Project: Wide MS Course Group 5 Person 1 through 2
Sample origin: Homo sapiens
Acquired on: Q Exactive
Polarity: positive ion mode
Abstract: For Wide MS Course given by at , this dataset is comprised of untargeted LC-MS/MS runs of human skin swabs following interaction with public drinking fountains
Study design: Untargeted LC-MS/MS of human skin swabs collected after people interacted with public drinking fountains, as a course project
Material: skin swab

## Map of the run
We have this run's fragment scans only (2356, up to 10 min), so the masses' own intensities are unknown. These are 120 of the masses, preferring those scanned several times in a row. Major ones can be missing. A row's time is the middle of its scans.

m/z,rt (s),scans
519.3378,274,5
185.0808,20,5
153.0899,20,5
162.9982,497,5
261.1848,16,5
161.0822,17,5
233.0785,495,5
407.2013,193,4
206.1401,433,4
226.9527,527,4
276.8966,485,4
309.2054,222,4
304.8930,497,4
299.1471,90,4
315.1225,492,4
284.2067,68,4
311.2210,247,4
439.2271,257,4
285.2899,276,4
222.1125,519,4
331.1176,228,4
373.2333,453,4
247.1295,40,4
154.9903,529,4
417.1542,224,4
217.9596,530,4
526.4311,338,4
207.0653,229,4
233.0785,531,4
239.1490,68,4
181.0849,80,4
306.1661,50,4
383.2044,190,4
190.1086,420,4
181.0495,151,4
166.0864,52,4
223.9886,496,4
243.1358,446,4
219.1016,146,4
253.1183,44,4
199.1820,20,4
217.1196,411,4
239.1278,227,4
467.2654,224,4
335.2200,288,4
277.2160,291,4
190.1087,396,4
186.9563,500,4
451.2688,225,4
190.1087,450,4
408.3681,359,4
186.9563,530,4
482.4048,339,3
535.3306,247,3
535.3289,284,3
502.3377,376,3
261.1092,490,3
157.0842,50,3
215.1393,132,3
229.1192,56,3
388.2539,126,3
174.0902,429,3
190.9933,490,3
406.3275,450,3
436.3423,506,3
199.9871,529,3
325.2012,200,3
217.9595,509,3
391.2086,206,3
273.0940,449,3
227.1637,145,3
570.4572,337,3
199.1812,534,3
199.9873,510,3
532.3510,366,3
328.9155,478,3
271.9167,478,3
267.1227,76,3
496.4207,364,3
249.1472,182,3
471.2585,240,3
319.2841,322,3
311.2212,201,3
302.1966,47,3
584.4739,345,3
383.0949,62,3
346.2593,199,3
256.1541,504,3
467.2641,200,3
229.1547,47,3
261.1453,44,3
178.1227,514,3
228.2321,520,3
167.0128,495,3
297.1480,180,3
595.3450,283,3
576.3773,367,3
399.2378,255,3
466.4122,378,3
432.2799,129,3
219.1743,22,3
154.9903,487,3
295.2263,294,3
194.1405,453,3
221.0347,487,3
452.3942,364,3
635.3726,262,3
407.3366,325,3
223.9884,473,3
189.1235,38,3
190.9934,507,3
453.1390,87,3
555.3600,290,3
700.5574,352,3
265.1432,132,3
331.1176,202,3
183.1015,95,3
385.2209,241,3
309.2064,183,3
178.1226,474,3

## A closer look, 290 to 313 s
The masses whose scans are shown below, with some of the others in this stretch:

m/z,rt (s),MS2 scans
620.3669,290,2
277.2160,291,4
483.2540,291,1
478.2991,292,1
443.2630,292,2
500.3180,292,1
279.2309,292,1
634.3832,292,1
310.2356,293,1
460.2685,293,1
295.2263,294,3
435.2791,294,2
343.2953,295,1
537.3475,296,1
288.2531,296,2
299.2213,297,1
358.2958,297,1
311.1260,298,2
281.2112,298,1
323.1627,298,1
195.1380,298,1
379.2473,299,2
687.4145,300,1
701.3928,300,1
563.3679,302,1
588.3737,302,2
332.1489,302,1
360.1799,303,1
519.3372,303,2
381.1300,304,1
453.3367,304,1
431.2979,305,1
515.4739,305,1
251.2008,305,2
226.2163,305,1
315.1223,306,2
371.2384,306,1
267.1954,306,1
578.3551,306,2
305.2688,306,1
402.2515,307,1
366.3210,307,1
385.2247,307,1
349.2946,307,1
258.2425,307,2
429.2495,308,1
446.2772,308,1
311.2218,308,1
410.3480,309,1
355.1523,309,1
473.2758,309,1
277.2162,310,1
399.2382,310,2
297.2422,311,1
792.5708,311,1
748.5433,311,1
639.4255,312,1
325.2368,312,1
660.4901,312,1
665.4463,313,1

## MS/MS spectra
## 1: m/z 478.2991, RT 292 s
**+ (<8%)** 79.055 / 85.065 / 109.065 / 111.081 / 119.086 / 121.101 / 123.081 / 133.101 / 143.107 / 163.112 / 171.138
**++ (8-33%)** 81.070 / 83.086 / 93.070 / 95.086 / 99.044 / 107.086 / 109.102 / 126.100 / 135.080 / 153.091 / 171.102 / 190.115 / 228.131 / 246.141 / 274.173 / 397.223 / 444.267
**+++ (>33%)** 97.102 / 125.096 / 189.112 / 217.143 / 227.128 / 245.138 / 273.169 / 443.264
Likely formula C23H40O9 ([M+NH4]+, ion C23H44NO9+).
Annotated peaks: m/z 443.264 C23H39O8+ (H2O + NH3 lost) | m/z 397.223 C21H33O7+ | m/z 273.169 C14H25O5+ | m/z 245.138 C12H21O5+ | m/z 227.128 C12H19O4+ | m/z 217.143 C11H21O4+ | m/z 189.112 C9H17O4+ | m/z 171.138 C10H19O2+ | m/z 171.102 C9H15O3+ | m/z 163.112 C11H15O+ | m/z 153.091 C9H13O2+ | m/z 143.107 C8H15O2+ | m/z 135.080 C9H11O+ | m/z 133.101 C10H13+ | m/z 125.096 C8H13O+ | m/z 121.101 C9H13+ | m/z 119.086 C9H11+ | m/z 111.081 C7H11O+ | m/z 109.102 C8H13+ | m/z 109.065 C7H9O+ | m/z 107.086 C8H11+ | m/z 99.044 C5H7O2+ | m/z 97.102 C7H13+ | m/z 95.086 C7H11+ | m/z 93.070 C7H9+ | m/z 85.065 C5H9O+ | m/z 83.086 C6H11+ | m/z 81.070 C6H9+ | m/z 79.055 C6H7+
Chance of each structure for C23H40O9 [M+NH4]+: CCOC(=O)CCCCCCCC(=O)OCC(O)COC(=O)CCCCCCCC(=O)O (in silico) (0.08) | CCOC(=O)CCCCCCCC(=O)OCC(CO)OC(=O)CCCCCCCC(=O)O (in silico) (0.06) | CCOC(=O)CCCCCCCC(=O)OC(CO)COC(=O)CCCCCCCC(=O)O (in silico) (0.03) | not listed (0.83)

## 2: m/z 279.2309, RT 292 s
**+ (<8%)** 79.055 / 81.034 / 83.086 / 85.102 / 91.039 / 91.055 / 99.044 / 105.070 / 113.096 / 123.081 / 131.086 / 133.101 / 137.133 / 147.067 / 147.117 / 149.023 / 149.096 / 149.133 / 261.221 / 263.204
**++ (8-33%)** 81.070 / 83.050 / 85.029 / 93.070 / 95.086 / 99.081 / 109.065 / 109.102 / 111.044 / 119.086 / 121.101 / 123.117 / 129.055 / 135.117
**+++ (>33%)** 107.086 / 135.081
The ion is C18H31O2+.
Annotated peaks: m/z 261.221 C18H29O+ (H2O lost) | m/z 149.133 C11H17+ | m/z 149.096 C10H13O+ | m/z 147.117 C11H15+ | m/z 137.133 C10H17+ | m/z 135.117 C10H15+ | m/z 135.081 C9H11O+ | m/z 133.101 C10H13+ | m/z 131.086 C10H11+ | m/z 123.117 C9H15+ | m/z 121.101 C9H13+ | m/z 119.086 C9H11+ | m/z 113.096 C7H13O+ | m/z 111.044 C6H7O2+ | m/z 109.102 C8H13+ | m/z 109.065 C7H9O+ | m/z 107.086 C8H11+ | m/z 105.070 C8H9+ | m/z 99.081 C6H11O+ | m/z 99.044 C5H7O2+ | m/z 95.086 C7H11+ | m/z 93.070 C7H9+ | m/z 91.055 C7H7+ | m/z 85.102 C6H13+ | m/z 85.029 C4H5O2+ | m/z 83.086 C6H11+ | m/z 83.050 C5H7O+ | m/z 81.070 C6H9+ | m/z 81.034 C5H5O+ | m/z 79.055 C6H7+

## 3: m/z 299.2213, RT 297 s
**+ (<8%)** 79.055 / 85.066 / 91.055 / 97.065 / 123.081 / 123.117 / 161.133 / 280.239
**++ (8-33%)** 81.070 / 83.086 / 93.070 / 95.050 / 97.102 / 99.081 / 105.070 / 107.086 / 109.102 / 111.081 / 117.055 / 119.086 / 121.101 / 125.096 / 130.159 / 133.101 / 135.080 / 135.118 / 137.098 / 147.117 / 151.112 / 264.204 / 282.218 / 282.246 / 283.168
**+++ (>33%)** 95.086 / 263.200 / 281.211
The ion is C17H31O4+.
Annotated peaks: m/z 281.211 C17H29O3+ (H2O lost) | m/z 263.200 C17H27O2+ (2 H2O lost) | m/z 161.133 C12H17+ | m/z 151.112 C10H15O+ | m/z 147.117 C11H15+ | m/z 135.080 C9H11O+ | m/z 133.101 C10H13+ | m/z 125.096 C8H13O+ | m/z 123.117 C9H15+ | m/z 121.101 C9H13+ | m/z 119.086 C9H11+ | m/z 117.055 C5H9O3+ | m/z 111.081 C7H11O+ | m/z 109.102 C8H13+ | m/z 107.086 C8H11+ | m/z 105.070 C8H9+ | m/z 99.081 C6H11O+ | m/z 97.102 C7H13+ | m/z 97.065 C6H9O+ | m/z 95.086 C7H11+ | m/z 95.050 C6H7O+ | m/z 93.070 C7H9+ | m/z 91.055 C7H7+ | m/z 83.086 C6H11+ | m/z 81.070 C6H9+ | m/z 79.055 C6H7+

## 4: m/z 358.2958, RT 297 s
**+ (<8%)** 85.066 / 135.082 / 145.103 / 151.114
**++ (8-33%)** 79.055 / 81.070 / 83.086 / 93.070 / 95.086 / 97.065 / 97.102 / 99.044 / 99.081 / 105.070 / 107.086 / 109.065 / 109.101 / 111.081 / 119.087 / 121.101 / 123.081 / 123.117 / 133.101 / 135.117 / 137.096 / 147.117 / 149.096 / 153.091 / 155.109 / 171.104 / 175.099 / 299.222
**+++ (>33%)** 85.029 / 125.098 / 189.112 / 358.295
The ion is C20H40NO4+. Likely class: Fatty Acyls.
Annotated peaks: m/z 358.295 C20H40NO4+ precursor | m/z 299.222 C17H31O4+ (C3H9N lost) | m/z 189.112 C9H17O4+ | m/z 153.091 C9H13O2+ | m/z 149.096 C10H13O+ | m/z 147.117 C11H15+ | m/z 137.096 C9H13O+ | m/z 135.117 C10H15+ | m/z 133.101 C10H13+ | m/z 123.117 C9H15+ | m/z 121.101 C9H13+ | m/z 111.081 C7H11O+ | m/z 109.101 C8H13+ | m/z 109.065 C7H9O+ | m/z 107.086 C8H11+ | m/z 105.070 C8H9+ | m/z 99.081 C6H11O+ | m/z 99.044 C5H7O2+ | m/z 97.102 C7H13+ | m/z 97.065 C6H9O+ | m/z 95.086 C7H11+ | m/z 93.070 C7H9+ | m/z 85.029 C4H5O2+ | m/z 83.086 C6H11+ | m/z 81.070 C6H9+ | m/z 79.055 C6H7+

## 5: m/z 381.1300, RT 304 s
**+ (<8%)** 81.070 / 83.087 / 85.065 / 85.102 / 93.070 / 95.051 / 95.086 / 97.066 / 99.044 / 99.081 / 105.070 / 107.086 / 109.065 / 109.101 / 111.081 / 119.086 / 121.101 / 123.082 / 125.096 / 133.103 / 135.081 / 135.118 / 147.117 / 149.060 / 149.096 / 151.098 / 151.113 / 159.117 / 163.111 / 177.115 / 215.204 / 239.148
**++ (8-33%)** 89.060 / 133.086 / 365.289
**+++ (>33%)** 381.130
Likely formula C20H22O6 ([M+Na]+, ion C20H22NaO6+). This scan alone may not settle the call.
Annotated peaks: m/z 381.130 C20H22NaO6+ precursor | m/z 163.111 C11H15O+ | m/z 159.117 C12H15+ | m/z 149.096 C10H13O+ | m/z 149.060 C9H9O2+ | m/z 147.117 C11H15+ | m/z 135.081 C9H11O+ | m/z 133.086 C6H13O3+ | m/z 125.096 C8H13O+ | m/z 121.101 C9H13+ | m/z 119.086 C9H11+ | m/z 111.081 C7H11O+ | m/z 109.101 C8H13+ | m/z 109.065 C7H9O+ | m/z 107.086 C8H11+ | m/z 105.070 C8H9+ | m/z 99.081 C6H11O+ | m/z 99.044 C5H7O2+ | m/z 95.086 C7H11+ | m/z 93.070 C7H9+ | m/z 89.060 C4H9O2+ | m/z 85.102 C6H13+ | m/z 85.065 C5H9O+ | m/z 81.070 C6H9+
Chance of each structure for C20H22O6 [M+Na]+: Triptonide, CC(C)C12OC1C1OC13C1(C)CCC4=C(COC4=O)C1CC1OC13C2=O (0.14) | pinoresinol, COc1cc(C2OCC3C(c4ccc(O)c(OC)c4)OCC23)ccc1O (0.05) | not listed (0.81)

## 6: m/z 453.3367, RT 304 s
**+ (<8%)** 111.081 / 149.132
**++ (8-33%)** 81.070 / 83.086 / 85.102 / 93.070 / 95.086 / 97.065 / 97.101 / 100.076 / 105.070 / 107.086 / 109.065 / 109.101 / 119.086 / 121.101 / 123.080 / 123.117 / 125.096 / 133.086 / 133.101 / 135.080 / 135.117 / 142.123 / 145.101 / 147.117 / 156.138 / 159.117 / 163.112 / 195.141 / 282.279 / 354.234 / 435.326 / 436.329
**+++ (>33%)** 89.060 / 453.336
The ion is C30H45O3+.
Annotated peaks: m/z 453.336 C30H45O3+ precursor | m/z 435.326 C30H43O2+ (H2O lost) | m/z 163.112 C11H15O+ | m/z 159.117 C12H15+ | m/z 149.132 C11H17+ | m/z 147.117 C11H15+ | m/z 145.101 C11H13+ | m/z 135.117 C10H15+ | m/z 135.080 C9H11O+ | m/z 133.101 C10H13+ | m/z 125.096 C8H13O+ | m/z 123.117 C9H15+ | m/z 121.101 C9H13+ | m/z 119.086 C9H11+ | m/z 111.081 C7H11O+ | m/z 109.101 C8H13+ | m/z 109.065 C7H9O+ | m/z 107.086 C8H11+ | m/z 105.070 C8H9+ | m/z 97.101 C7H13+ | m/z 97.065 C6H9O+ | m/z 95.086 C7H11+ | m/z 93.070 C7H9+ | m/z 85.102 C6H13+ | m/z 83.086 C6H11+ | m/z 81.070 C6H9+

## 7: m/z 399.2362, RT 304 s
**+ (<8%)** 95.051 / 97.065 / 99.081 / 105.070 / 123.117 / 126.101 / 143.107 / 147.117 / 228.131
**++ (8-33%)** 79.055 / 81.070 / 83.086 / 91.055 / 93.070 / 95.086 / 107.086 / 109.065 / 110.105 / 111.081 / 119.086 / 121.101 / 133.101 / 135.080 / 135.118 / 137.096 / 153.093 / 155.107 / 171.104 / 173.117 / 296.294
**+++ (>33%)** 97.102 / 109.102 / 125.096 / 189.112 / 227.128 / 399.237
Likely formula C21H34O7 ([M+H]+, ion C21H35O7+).
Annotated peaks: m/z 399.237 C21H35O7+ precursor | m/z 227.128 C12H19O4+ | m/z 189.112 C9H17O4+ | m/z 173.117 C9H17O3+ | m/z 155.107 C9H15O2+ | m/z 147.117 C11H15+ | m/z 143.107 C8H15O2+ | m/z 137.096 C9H13O+ | m/z 135.080 C9H11O+ | m/z 133.101 C10H13+ | m/z 125.096 C8H13O+ | m/z 123.117 C9H15+ | m/z 121.101 C9H13+ | m/z 119.086 C9H11+ | m/z 111.081 C7H11O+ | m/z 109.102 C8H13+ | m/z 109.065 C7H9O+ | m/z 107.086 C8H11+ | m/z 105.070 C8H9+ | m/z 99.081 C6H11O+ | m/z 97.102 C7H13+ | m/z 97.065 C6H9O+ | m/z 95.086 C7H11+ | m/z 93.070 C7H9+ | m/z 91.055 C7H7+ | m/z 83.086 C6H11+ | m/z 81.070 C6H9+ | m/z 79.055 C6H7+

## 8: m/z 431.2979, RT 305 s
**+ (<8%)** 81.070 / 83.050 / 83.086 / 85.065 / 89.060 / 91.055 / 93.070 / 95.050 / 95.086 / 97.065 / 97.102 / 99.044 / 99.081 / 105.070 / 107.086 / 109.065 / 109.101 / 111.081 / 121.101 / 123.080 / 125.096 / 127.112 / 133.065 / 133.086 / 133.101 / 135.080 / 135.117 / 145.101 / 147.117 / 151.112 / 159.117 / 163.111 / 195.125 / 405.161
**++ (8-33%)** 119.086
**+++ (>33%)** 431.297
Tentative composition C21H44NaO7+. Another ion of the same compound would help confirm this.
Annotated peaks: m/z 431.297 C21H44NaO7+ precursor | m/z 163.111 C11H15O+ | m/z 159.117 C12H15+ | m/z 151.112 C10H15O+ | m/z 147.117 C11H15+ | m/z 145.101 C11H13+ | m/z 135.117 C10H15+ | m/z 135.080 C9H11O+ | m/z 133.101 C10H13+ | m/z 133.086 C6H13O3+ | m/z 133.065 C9H9O+ | m/z 127.112 C8H15O+ | m/z 125.096 C8H13O+ | m/z 121.101 C9H13+ | m/z 119.086 C9H11+ | m/z 111.081 C7H11O+ | m/z 109.101 C8H13+ | m/z 109.065 C7H9O+ | m/z 107.086 C8H11+ | m/z 105.070 C8H9+ | m/z 99.081 C6H11O+ | m/z 99.044 C5H7O2+ | m/z 97.102 C7H13+ | m/z 97.065 C6H9O+ | m/z 95.086 C7H11+ | m/z 95.050 C6H7O+ | m/z 93.070 C7H9+ | m/z 91.055 C7H7+ | m/z 89.060 C4H9O2+ | m/z 85.065 C5H9O+ | m/z 83.086 C6H11+ | m/z 83.050 C5H7O+ | m/z 81.070 C6H9+

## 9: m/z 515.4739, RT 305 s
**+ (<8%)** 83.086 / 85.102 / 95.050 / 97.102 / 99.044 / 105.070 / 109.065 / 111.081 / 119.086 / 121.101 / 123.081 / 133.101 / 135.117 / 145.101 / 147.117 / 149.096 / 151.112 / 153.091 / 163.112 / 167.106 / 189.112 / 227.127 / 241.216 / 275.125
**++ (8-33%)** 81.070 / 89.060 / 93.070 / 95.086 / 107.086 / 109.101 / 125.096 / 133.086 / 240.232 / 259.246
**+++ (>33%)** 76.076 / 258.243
The ion is C30H63N2O4+.
Annotated peaks: m/z 258.243 C15H32NO2+ | m/z 241.216 C15H29O2+ | m/z 240.232 C15H30NO+ | m/z 227.127 C12H19O4+ | m/z 189.112 C9H17O4+ | m/z 167.106 C10H15O2+ | m/z 163.112 C11H15O+ | m/z 153.091 C9H13O2+ | m/z 151.112 C10H15O+ | m/z 149.096 C10H13O+ | m/z 147.117 C11H15+ | m/z 145.101 C11H13+ | m/z 135.117 C10H15+ | m/z 133.101 C10H13+ | m/z 125.096 C8H13O+ | m/z 121.101 C9H13+ | m/z 119.086 C9H11+ | m/z 111.081 C7H11O+ | m/z 109.101 C8H13+ | m/z 109.065 C7H9O+ | m/z 107.086 C8H11+ | m/z 105.070 C8H9+ | m/z 99.044 C5H7O2+ | m/z 97.102 C7H13+ | m/z 95.086 C7H11+ | m/z 95.050 C6H7O+ | m/z 93.070 C7H9+ | m/z 85.102 C6H13+ | m/z 83.086 C6H11+ | m/z 81.070 C6H9+ | m/z 76.076 C3H10NO+

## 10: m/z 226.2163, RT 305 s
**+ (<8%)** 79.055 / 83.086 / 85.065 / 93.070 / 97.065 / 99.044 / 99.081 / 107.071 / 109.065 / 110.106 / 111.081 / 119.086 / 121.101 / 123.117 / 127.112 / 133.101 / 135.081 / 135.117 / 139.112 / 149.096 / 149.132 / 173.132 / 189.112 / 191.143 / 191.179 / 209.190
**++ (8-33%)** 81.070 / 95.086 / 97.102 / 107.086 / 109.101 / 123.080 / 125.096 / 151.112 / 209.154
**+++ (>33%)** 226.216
Tentative composition C14H28NO+. May be an in-source fragment.
Annotated peaks: m/z 226.216 C14H28NO+ precursor | m/z 209.190 C14H25O+ (NH3 lost) | m/z 191.179 C14H23+ (H2O + NH3 lost) | m/z 149.132 C11H17+ | m/z 139.112 C9H15O+ (C5H13N lost) | m/z 127.112 C8H15O+ (C6H13N lost) | m/z 125.096 C8H13O+ | m/z 123.117 C9H15+ | m/z 121.101 C9H13+ | m/z 119.086 C9H11+ | m/z 111.081 C7H11O+ | m/z 109.101 C8H13+ | m/z 109.065 C7H9O+ | m/z 107.086 C8H11+ | m/z 99.081 C6H11O+ | m/z 97.102 C7H13+ | m/z 97.065 C6H9O+ | m/z 95.086 C7H11+ | m/z 93.070 C7H9+ | m/z 85.065 C5H9O+ | m/z 83.086 C6H11+ | m/z 81.070 C6H9+ | m/z 79.055 C6H7+

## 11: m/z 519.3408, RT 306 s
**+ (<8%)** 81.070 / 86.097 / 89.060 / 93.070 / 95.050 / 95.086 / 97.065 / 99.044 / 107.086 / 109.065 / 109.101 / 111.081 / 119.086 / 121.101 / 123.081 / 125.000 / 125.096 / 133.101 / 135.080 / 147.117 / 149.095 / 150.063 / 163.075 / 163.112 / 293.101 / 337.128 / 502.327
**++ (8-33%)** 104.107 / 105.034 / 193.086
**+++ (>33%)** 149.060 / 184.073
Fragments with one fitting formula: 107.086 C8H11+, 104.107 C5H14NO+, 99.044 C5H7O2+, 86.097 C5H12N+. Ranked ion formulas (unconfirmed): C29H47N2O6+ 0.12. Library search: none.

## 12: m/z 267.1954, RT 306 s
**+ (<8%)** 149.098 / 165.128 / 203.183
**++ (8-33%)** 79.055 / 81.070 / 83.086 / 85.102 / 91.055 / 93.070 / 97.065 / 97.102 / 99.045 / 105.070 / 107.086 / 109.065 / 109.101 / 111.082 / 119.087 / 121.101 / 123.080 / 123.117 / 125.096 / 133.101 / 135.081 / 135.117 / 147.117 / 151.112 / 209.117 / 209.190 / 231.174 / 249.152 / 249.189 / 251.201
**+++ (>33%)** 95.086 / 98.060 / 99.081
Likely formula C16H26O3 ([M+H]+, ion C16H27O3+).
Annotated peaks: m/z 231.174 C16H23O+ (2 H2O lost) | m/z 209.190 C14H25O+ (C2H2O2 lost) | m/z 209.117 C12H17O3+ (C4H10 lost) | m/z 165.128 C11H17O+ | m/z 151.112 C10H15O+ | m/z 147.117 C11H15+ | m/z 135.117 C10H15+ | m/z 135.081 C9H11O+ | m/z 133.101 C10H13+ | m/z 125.096 C8H13O+ | m/z 123.117 C9H15+ | m/z 121.101 C9H13+ | m/z 109.101 C8H13+ | m/z 109.065 C7H9O+ | m/z 107.086 C8H11+ | m/z 105.070 C8H9+ | m/z 99.081 C6H11O+ | m/z 99.045 C5H7O2+ | m/z 97.102 C7H13+ | m/z 97.065 C6H9O+ | m/z 95.086 C7H11+ | m/z 93.070 C7H9+ | m/z 91.055 C7H7+ | m/z 85.102 C6H13+ | m/z 83.086 C6H11+ | m/z 81.070 C6H9+ | m/z 79.055 C6H7+

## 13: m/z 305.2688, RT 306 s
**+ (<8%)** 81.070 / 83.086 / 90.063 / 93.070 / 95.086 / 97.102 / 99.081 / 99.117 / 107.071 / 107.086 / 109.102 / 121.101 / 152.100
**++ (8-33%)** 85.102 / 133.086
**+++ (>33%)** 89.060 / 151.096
Likely 2-[2-(2-undecoxyethoxy)ethoxy]ethanol, CCCCCCCCCCCOCCOCCOCCO or a close isomer (C17H36O4, [M+H]+).
Annotated peaks: m/z 151.096 C6H15O4+ | m/z 107.071 C4H11O3+ | m/z 85.102 C6H13+

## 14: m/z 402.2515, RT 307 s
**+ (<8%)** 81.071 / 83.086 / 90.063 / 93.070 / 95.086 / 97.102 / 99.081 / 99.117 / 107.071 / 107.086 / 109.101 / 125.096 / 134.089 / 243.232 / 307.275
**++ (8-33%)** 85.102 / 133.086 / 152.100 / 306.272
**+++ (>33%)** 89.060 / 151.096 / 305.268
Likely formula C17H36O7S ([M+NH4]+, ion C17H40NO7S+).
Annotated peaks: m/z 305.268 C17H37O4+ (H3NO3S lost) | m/z 151.096 C6H15O4+ | m/z 133.086 C6H13O3+ | m/z 107.071 C4H11O3+ | m/z 89.060 C4H9O2+ | m/z 85.102 C6H13+
Chance of each structure for C17H36O7S [M+NH4]+: 2-[2-(2-undecoxyethoxy)ethoxy]ethyl hydrogen sulfate, CCCCCCCCCCCOCCOCCOCCOS(=O)(=O)O (0.38) | not listed (0.62)

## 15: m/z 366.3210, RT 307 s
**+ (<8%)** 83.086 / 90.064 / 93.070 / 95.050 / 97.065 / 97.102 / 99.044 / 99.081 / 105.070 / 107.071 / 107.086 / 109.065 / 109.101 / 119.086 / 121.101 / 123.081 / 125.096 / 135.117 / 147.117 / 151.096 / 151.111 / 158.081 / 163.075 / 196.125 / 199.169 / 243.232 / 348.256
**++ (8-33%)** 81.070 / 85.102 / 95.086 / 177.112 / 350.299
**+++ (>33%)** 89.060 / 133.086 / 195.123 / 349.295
[M+NH4]+ of C19H40O5; a weak lead is 2-[2-[2-(2-undecoxyethoxy)ethoxy]ethoxy]ethanol, CCCCCCCCCCCOCCOCCOCCOCCO or something close to it. Likely class: Organooxygen compounds.
Annotated peaks: m/z 349.295 C19H41O5+ (NH3 lost) | m/z 199.169 C12H23O2+ | m/z 195.123 C8H19O5+ | m/z 151.096 C6H15O4+ | m/z 125.096 C8H13O+ | m/z 121.101 C9H13+ | m/z 119.086 C9H11+ | m/z 109.101 C8H13+ | m/z 107.086 C8H11+ | m/z 107.071 C4H11O3+ | m/z 105.070 C8H9+ | m/z 99.081 C6H11O+ | m/z 99.044 C5H7O2+ | m/z 97.102 C7H13+ | m/z 95.086 C7H11+ | m/z 93.070 C7H9+ | m/z 85.102 C6H13+ | m/z 81.070 C6H9+
Chance of each structure for C19H40O5 [M+NH4]+: 2-[2-[2-(2-undecoxyethoxy)ethoxy]ethoxy]ethanol, CCCCCCCCCCCOCCOCCOCCOCCO (0.27) | not listed (0.73)

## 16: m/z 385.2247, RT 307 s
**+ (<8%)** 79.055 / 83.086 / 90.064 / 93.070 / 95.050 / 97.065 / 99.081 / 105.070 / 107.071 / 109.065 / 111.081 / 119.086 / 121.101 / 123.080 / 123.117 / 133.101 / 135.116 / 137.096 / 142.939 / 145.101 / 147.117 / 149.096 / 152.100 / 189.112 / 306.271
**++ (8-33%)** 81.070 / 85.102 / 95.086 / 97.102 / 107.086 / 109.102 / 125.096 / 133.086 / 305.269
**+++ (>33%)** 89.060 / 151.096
Elutes with scan 14, and together they fit one molecule, C17H36O7S, as [M+NH4]+ there and [M+H]+ here. So this ion is probably C17H37O7S+.
Annotated peaks: m/z 305.269 C17H37O4+ (SO3 lost) | m/z 189.112 C9H17O4+ | m/z 151.096 C6H15O4+ | m/z 133.101 C10H13+ | m/z 133.086 C6H13O3+ | m/z 125.096 C8H13O+ | m/z 121.101 C9H13+ | m/z 119.086 C9H11+ | m/z 111.081 C7H11O+ | m/z 109.102 C8H13+ | m/z 107.086 C8H11+ | m/z 107.071 C4H11O3+ | m/z 99.081 C6H11O+ | m/z 97.102 C7H13+ | m/z 97.065 C6H9O+ | m/z 95.086 C7H11+ | m/z 95.050 C6H7O+ | m/z 93.070 C7H9+ | m/z 89.060 C4H9O2+ | m/z 85.102 C6H13+ | m/z 83.086 C6H11+ | m/z 81.070 C6H9+ | m/z 79.055 C6H7+

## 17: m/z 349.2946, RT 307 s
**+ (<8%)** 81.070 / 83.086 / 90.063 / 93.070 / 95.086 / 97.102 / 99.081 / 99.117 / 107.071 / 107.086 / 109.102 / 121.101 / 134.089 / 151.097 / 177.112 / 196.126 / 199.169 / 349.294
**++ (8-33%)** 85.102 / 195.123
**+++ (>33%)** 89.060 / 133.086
Elutes with scan 15, and the two masses fit one molecule, C19H40O5, as [M+NH4]+ there and [M+H]+ here. That would make the ion C19H41O5+.
Annotated peaks: m/z 349.294 C19H41O5+ precursor | m/z 195.123 C8H19O5+ | m/z 151.097 C6H15O4+ | m/z 107.071 C4H11O3+ | m/z 85.102 C6H13+

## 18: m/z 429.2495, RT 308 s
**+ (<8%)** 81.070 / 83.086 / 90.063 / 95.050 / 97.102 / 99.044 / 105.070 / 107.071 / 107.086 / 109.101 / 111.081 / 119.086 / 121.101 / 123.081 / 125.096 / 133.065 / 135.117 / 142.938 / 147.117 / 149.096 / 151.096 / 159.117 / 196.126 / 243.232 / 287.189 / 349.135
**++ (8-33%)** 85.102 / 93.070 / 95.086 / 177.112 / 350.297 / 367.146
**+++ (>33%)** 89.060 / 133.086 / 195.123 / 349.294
Tentative composition C19H41O8S+.
Annotated peaks: m/z 349.294 C19H41O5+ (SO3 lost) | m/z 243.232 C15H31O2+ | m/z 195.123 C8H19O5+ | m/z 177.112 C8H17O4+ | m/z 151.096 C6H15O4+ | m/z 133.086 C6H13O3+ | m/z 133.065 C9H9O+ | m/z 125.096 C8H13O+ | m/z 121.101 C9H13+ | m/z 119.086 C9H11+ | m/z 109.101 C8H13+ | m/z 107.086 C8H11+ | m/z 107.071 C4H11O3+ | m/z 99.044 C5H7O2+ | m/z 97.102 C7H13+ | m/z 95.086 C7H11+ | m/z 93.070 C7H9+ | m/z 89.060 C4H9O2+ | m/z 85.102 C6H13+ | m/z 83.086 C6H11+ | m/z 81.070 C6H9+
Chance of each structure for C19H40O8S [M+H]+: CCCCCCCCCCCOCCOCCOCCOCCOS(=O)(=O)O (0.38) | not listed (0.62)

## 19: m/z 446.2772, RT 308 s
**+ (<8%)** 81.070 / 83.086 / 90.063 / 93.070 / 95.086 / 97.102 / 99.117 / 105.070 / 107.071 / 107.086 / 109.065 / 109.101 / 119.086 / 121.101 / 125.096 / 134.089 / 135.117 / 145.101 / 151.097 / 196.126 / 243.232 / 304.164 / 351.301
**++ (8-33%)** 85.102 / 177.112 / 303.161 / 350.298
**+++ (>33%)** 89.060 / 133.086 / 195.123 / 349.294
Fragments with one fitting formula: 107.071 C4H11O3+, 95.086 C7H11+, 89.060 C4H9O2+, 85.102 C6H13+. No confident formula. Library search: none.

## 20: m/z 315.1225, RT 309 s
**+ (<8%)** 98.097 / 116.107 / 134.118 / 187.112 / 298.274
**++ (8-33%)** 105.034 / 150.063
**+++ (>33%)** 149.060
Likely Diethylene glycol dibenzoate, O=C(OCCOCCOC(=O)c1ccccc1)c1ccccc1 or a close isomer (C18H18O5, [M+H]+).
Annotated peaks: m/z 149.060 C9H9O2+ | m/z 105.034 C7H5O+
Chance of each structure for C18H18O5 [M+H]+: Diethylene glycol dibenzoate, O=C(OCCOCCOC(=O)c1ccccc1)c1ccccc1 (0.42) | not listed (0.58)

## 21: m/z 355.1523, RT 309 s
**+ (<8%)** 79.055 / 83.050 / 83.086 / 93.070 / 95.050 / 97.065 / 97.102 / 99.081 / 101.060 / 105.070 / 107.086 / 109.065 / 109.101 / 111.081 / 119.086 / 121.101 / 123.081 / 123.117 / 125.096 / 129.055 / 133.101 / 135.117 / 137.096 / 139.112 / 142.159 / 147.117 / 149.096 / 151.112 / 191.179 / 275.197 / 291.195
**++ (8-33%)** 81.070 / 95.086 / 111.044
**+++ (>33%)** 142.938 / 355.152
Fragments with one fitting formula: 147.117 C11H15+, 142.159 C9H20N+, 135.117 C10H15+, 133.101 C10H13+, 123.117 C9H15+, 121.101 C9H13+, 119.086 C9H11+, 111.081 C7H11O+, 111.044 C6H7O2+, 109.101 C8H13+, 109.065 C7H9O+, 107.086 C8H11+, 105.070 C8H9+, 101.060 C5H9O2+, 99.081 C6H11O+, 97.102 C7H13+, 97.065 C6H9O+, 95.086 C7H11+, 95.050 C6H7O+, 93.070 C7H9+, 83.086 C6H11+, 83.050 C5H7O+, 81.070 C6H9+, 79.055 C6H7+. No confident formula. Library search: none.

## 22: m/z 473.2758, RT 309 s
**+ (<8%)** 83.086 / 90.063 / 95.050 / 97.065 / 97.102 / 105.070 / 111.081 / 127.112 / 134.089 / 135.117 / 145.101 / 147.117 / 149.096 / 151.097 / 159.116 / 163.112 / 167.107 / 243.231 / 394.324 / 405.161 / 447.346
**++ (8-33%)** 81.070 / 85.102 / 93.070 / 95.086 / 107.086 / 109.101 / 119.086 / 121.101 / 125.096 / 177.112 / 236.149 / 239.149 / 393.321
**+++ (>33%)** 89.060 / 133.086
Losses from the precursor: SO3 to 393.321. Fragments with one fitting formula: 159.116 C12H15+, 147.117 C11H15+, 145.101 C11H13+, 135.117 C10H15+, 121.101 C9H13+, 119.086 C9H11+, 109.101 C8H13+, 107.086 C8H11+, 97.102 C7H13+, 95.086 C7H11+, 93.070 C7H9+, 89.060 C4H9O2+, 85.102 C6H13+, 83.086 C6H11+, 81.070 C6H9+. Ranked ion formulas (unconfirmed): C24H41O9+ 0.32. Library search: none.

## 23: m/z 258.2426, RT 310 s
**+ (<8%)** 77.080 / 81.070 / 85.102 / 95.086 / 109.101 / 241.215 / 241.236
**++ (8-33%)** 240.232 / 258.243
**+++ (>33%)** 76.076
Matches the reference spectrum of Lauric isopropanolamide. Formula C15H31NO2, ion [M+H]+, structure CCCCCCCCCCCC(=O)NCC(C)O. Chain, branch and double-bond positions are not determined.
Annotated peaks: m/z 258.243 C15H32NO2+ precursor | m/z 241.215 C15H29O2+ (NH3 lost) | m/z 240.232 C15H30NO+ (H2O lost) | m/z 109.101 C8H13+ | m/z 95.086 C7H11+ | m/z 85.102 C6H13+ | m/z 81.070 C6H9+ | m/z 76.076 C3H10NO+

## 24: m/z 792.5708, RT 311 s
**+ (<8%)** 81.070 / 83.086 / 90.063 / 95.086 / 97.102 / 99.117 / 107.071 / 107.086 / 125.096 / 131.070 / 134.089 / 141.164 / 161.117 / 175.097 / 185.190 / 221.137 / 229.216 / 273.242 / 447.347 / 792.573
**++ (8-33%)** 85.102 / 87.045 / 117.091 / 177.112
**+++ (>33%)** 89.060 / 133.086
[M+NH4]+ of C38H78O15; a weak lead is CCCCCCCCCCOCCOCCOCCOCCOCCOCCOCCOCCOCCOCCOCCOCCOCCOCCO or something close to it.
Annotated peaks: m/z 792.573 C38H82NO15+ precursor | m/z 229.216 C14H29O2+ | m/z 177.112 C8H17O4+ | m/z 133.086 C6H13O3+ | m/z 131.070 C6H11O3+ | m/z 117.091 C6H13O2+ | m/z 89.060 C4H9O2+ | m/z 87.045 C4H7O2+ | m/z 85.102 C6H13+

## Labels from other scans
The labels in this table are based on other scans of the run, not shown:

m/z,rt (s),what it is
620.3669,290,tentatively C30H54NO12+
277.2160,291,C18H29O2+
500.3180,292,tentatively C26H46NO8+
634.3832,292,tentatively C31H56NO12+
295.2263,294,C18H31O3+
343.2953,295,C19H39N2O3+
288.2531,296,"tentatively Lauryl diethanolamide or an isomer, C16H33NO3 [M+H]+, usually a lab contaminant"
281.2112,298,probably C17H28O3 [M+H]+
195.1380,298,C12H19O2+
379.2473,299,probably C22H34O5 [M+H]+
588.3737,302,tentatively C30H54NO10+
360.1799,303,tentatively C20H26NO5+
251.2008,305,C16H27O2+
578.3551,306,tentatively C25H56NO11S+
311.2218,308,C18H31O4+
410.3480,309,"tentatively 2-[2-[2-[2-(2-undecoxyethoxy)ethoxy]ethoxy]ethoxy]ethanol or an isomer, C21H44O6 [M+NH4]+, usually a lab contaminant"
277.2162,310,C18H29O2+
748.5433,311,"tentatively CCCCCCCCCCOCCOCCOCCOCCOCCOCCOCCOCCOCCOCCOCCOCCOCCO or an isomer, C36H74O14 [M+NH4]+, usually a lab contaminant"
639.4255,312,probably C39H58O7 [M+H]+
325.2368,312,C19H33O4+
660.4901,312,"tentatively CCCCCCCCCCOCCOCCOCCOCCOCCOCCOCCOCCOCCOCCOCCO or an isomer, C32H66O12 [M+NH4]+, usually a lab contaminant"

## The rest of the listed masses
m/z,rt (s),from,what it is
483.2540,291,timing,probably [M+Na]+ of the molecule that gives 478.2991 (C23H40O9)
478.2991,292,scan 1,probably C23H40O9 [M+NH4]+
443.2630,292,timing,probably [M+H-H2O]+ of the molecule that gives 478.2991 (C23H40O9)
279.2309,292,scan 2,C18H31O2+
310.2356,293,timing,"probably [M+Na]+ of the molecule that gives 288.2531 (tentatively Lauryl diethanolamide or an isomer), usually a lab contaminant"
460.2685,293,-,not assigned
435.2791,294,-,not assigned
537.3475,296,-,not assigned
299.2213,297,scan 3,C17H31O4+
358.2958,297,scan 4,C20H40NO4+
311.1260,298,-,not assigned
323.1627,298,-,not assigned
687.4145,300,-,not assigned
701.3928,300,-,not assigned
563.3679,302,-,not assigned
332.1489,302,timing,"probably [M+NH4]+ of the molecule that gives 315.1223 (likely Diethylene glycol dibenzoate or an isomer), usually a lab contaminant"
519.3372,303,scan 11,not assigned
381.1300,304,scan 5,probably C20H22O6 [M+Na]+
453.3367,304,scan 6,C30H45O3+
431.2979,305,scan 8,tentatively C21H44NaO7+
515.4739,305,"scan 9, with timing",probably [2M+H]+ of the molecule that gives 258.2425 (putatively Lauric isopropanolamide or an isomer)
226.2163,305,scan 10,tentatively C14H28NO+
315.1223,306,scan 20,"likely Diethylene glycol dibenzoate or an isomer, C18H18O5 [M+H]+, usually a lab contaminant"
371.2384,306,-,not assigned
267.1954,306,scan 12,probably C16H26O3 [M+H]+
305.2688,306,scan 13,"likely 2-[2-(2-undecoxyethoxy)ethoxy]ethanol or an isomer, C17H36O4 [M+H]+, usually a lab contaminant"
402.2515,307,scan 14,probably C17H36O7S [M+NH4]+
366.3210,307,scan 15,"tentatively 2-[2-[2-(2-undecoxyethoxy)ethoxy]ethoxy]ethanol or an isomer, C19H40O5 [M+NH4]+, usually a lab contaminant"
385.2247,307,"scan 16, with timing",probably [M+H]+ of the molecule that gives 402.2515 (C17H36O7S)
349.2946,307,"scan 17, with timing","probably [M+H]+ of the molecule that gives 366.3210 (C19H40O5), usually a lab contaminant"
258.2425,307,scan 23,"putatively Lauric isopropanolamide or an isomer, C15H31NO2 [M+H]+"
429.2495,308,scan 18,tentatively C19H41O8S+
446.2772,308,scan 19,not assigned
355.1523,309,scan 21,not assigned
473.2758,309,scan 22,not assigned
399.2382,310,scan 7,"probably C21H34O7 [M+H]+, in a PEG-type series, so probably a contaminant"
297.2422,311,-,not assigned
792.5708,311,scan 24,"tentatively CCCCCCCCCCOCCOCCOCCOCCOCCOCCOCCOCCOCCOCCOCCOCCOCCOCCO or an isomer, C38H78O15 [M+NH4]+, usually a lab contaminant"
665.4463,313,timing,"probably [M+Na]+ of the molecule that gives 660.4901 (tentatively CCCCCCCCCCOCCOCCOCCOCCOCCOCCOCCOCCOCCOCCOCCO or an isomer), usually a lab contaminant"

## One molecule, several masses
- At 292 s, 3 masses probably come from one molecule, C23H40O9: 478.2991 [M+NH4]+, 483.2540 [M+Na]+ and 443.2630 [M+H-H2O]+.
- At 296 s, 2 masses probably come from one molecule, tentatively Lauryl diethanolamide or an isomer (C16H33NO3), usually a lab contaminant: 288.2531 [M+H]+ and 310.2356 [M+Na]+.
- At 306 s, 2 masses probably come from one molecule, likely Diethylene glycol dibenzoate or an isomer (C18H18O5), usually a lab contaminant: 315.1223 [M+H]+ and 332.1489 [M+NH4]+.
- At 307 s, 2 masses probably come from one molecule, C17H36O7S: 402.2515 [M+NH4]+ and 385.2247 [M+H]+.
- At 307 s, 2 masses probably come from one molecule, tentatively 2-[2-[2-(2-undecoxyethoxy)ethoxy]ethoxy]ethanol or an isomer (C19H40O5), usually a lab contaminant: 366.3210 [M+NH4]+ and 349.2946 [M+H]+.
- At 307 s, 2 masses probably come from one molecule, putatively Lauric isopropanolamide or an isomer (C15H31NO2): 258.2425 [M+H]+ and 515.4739 [2M+H]+.
- At 312 s, 2 masses probably come from one molecule, tentatively CCCCCCCCCCOCCOCCOCCOCCOCCOCCOCCOCCOCCOCCOCCO or an isomer (C32H66O12), usually a lab contaminant: 660.4901 [M+NH4]+ and 665.4463 [M+Na]+.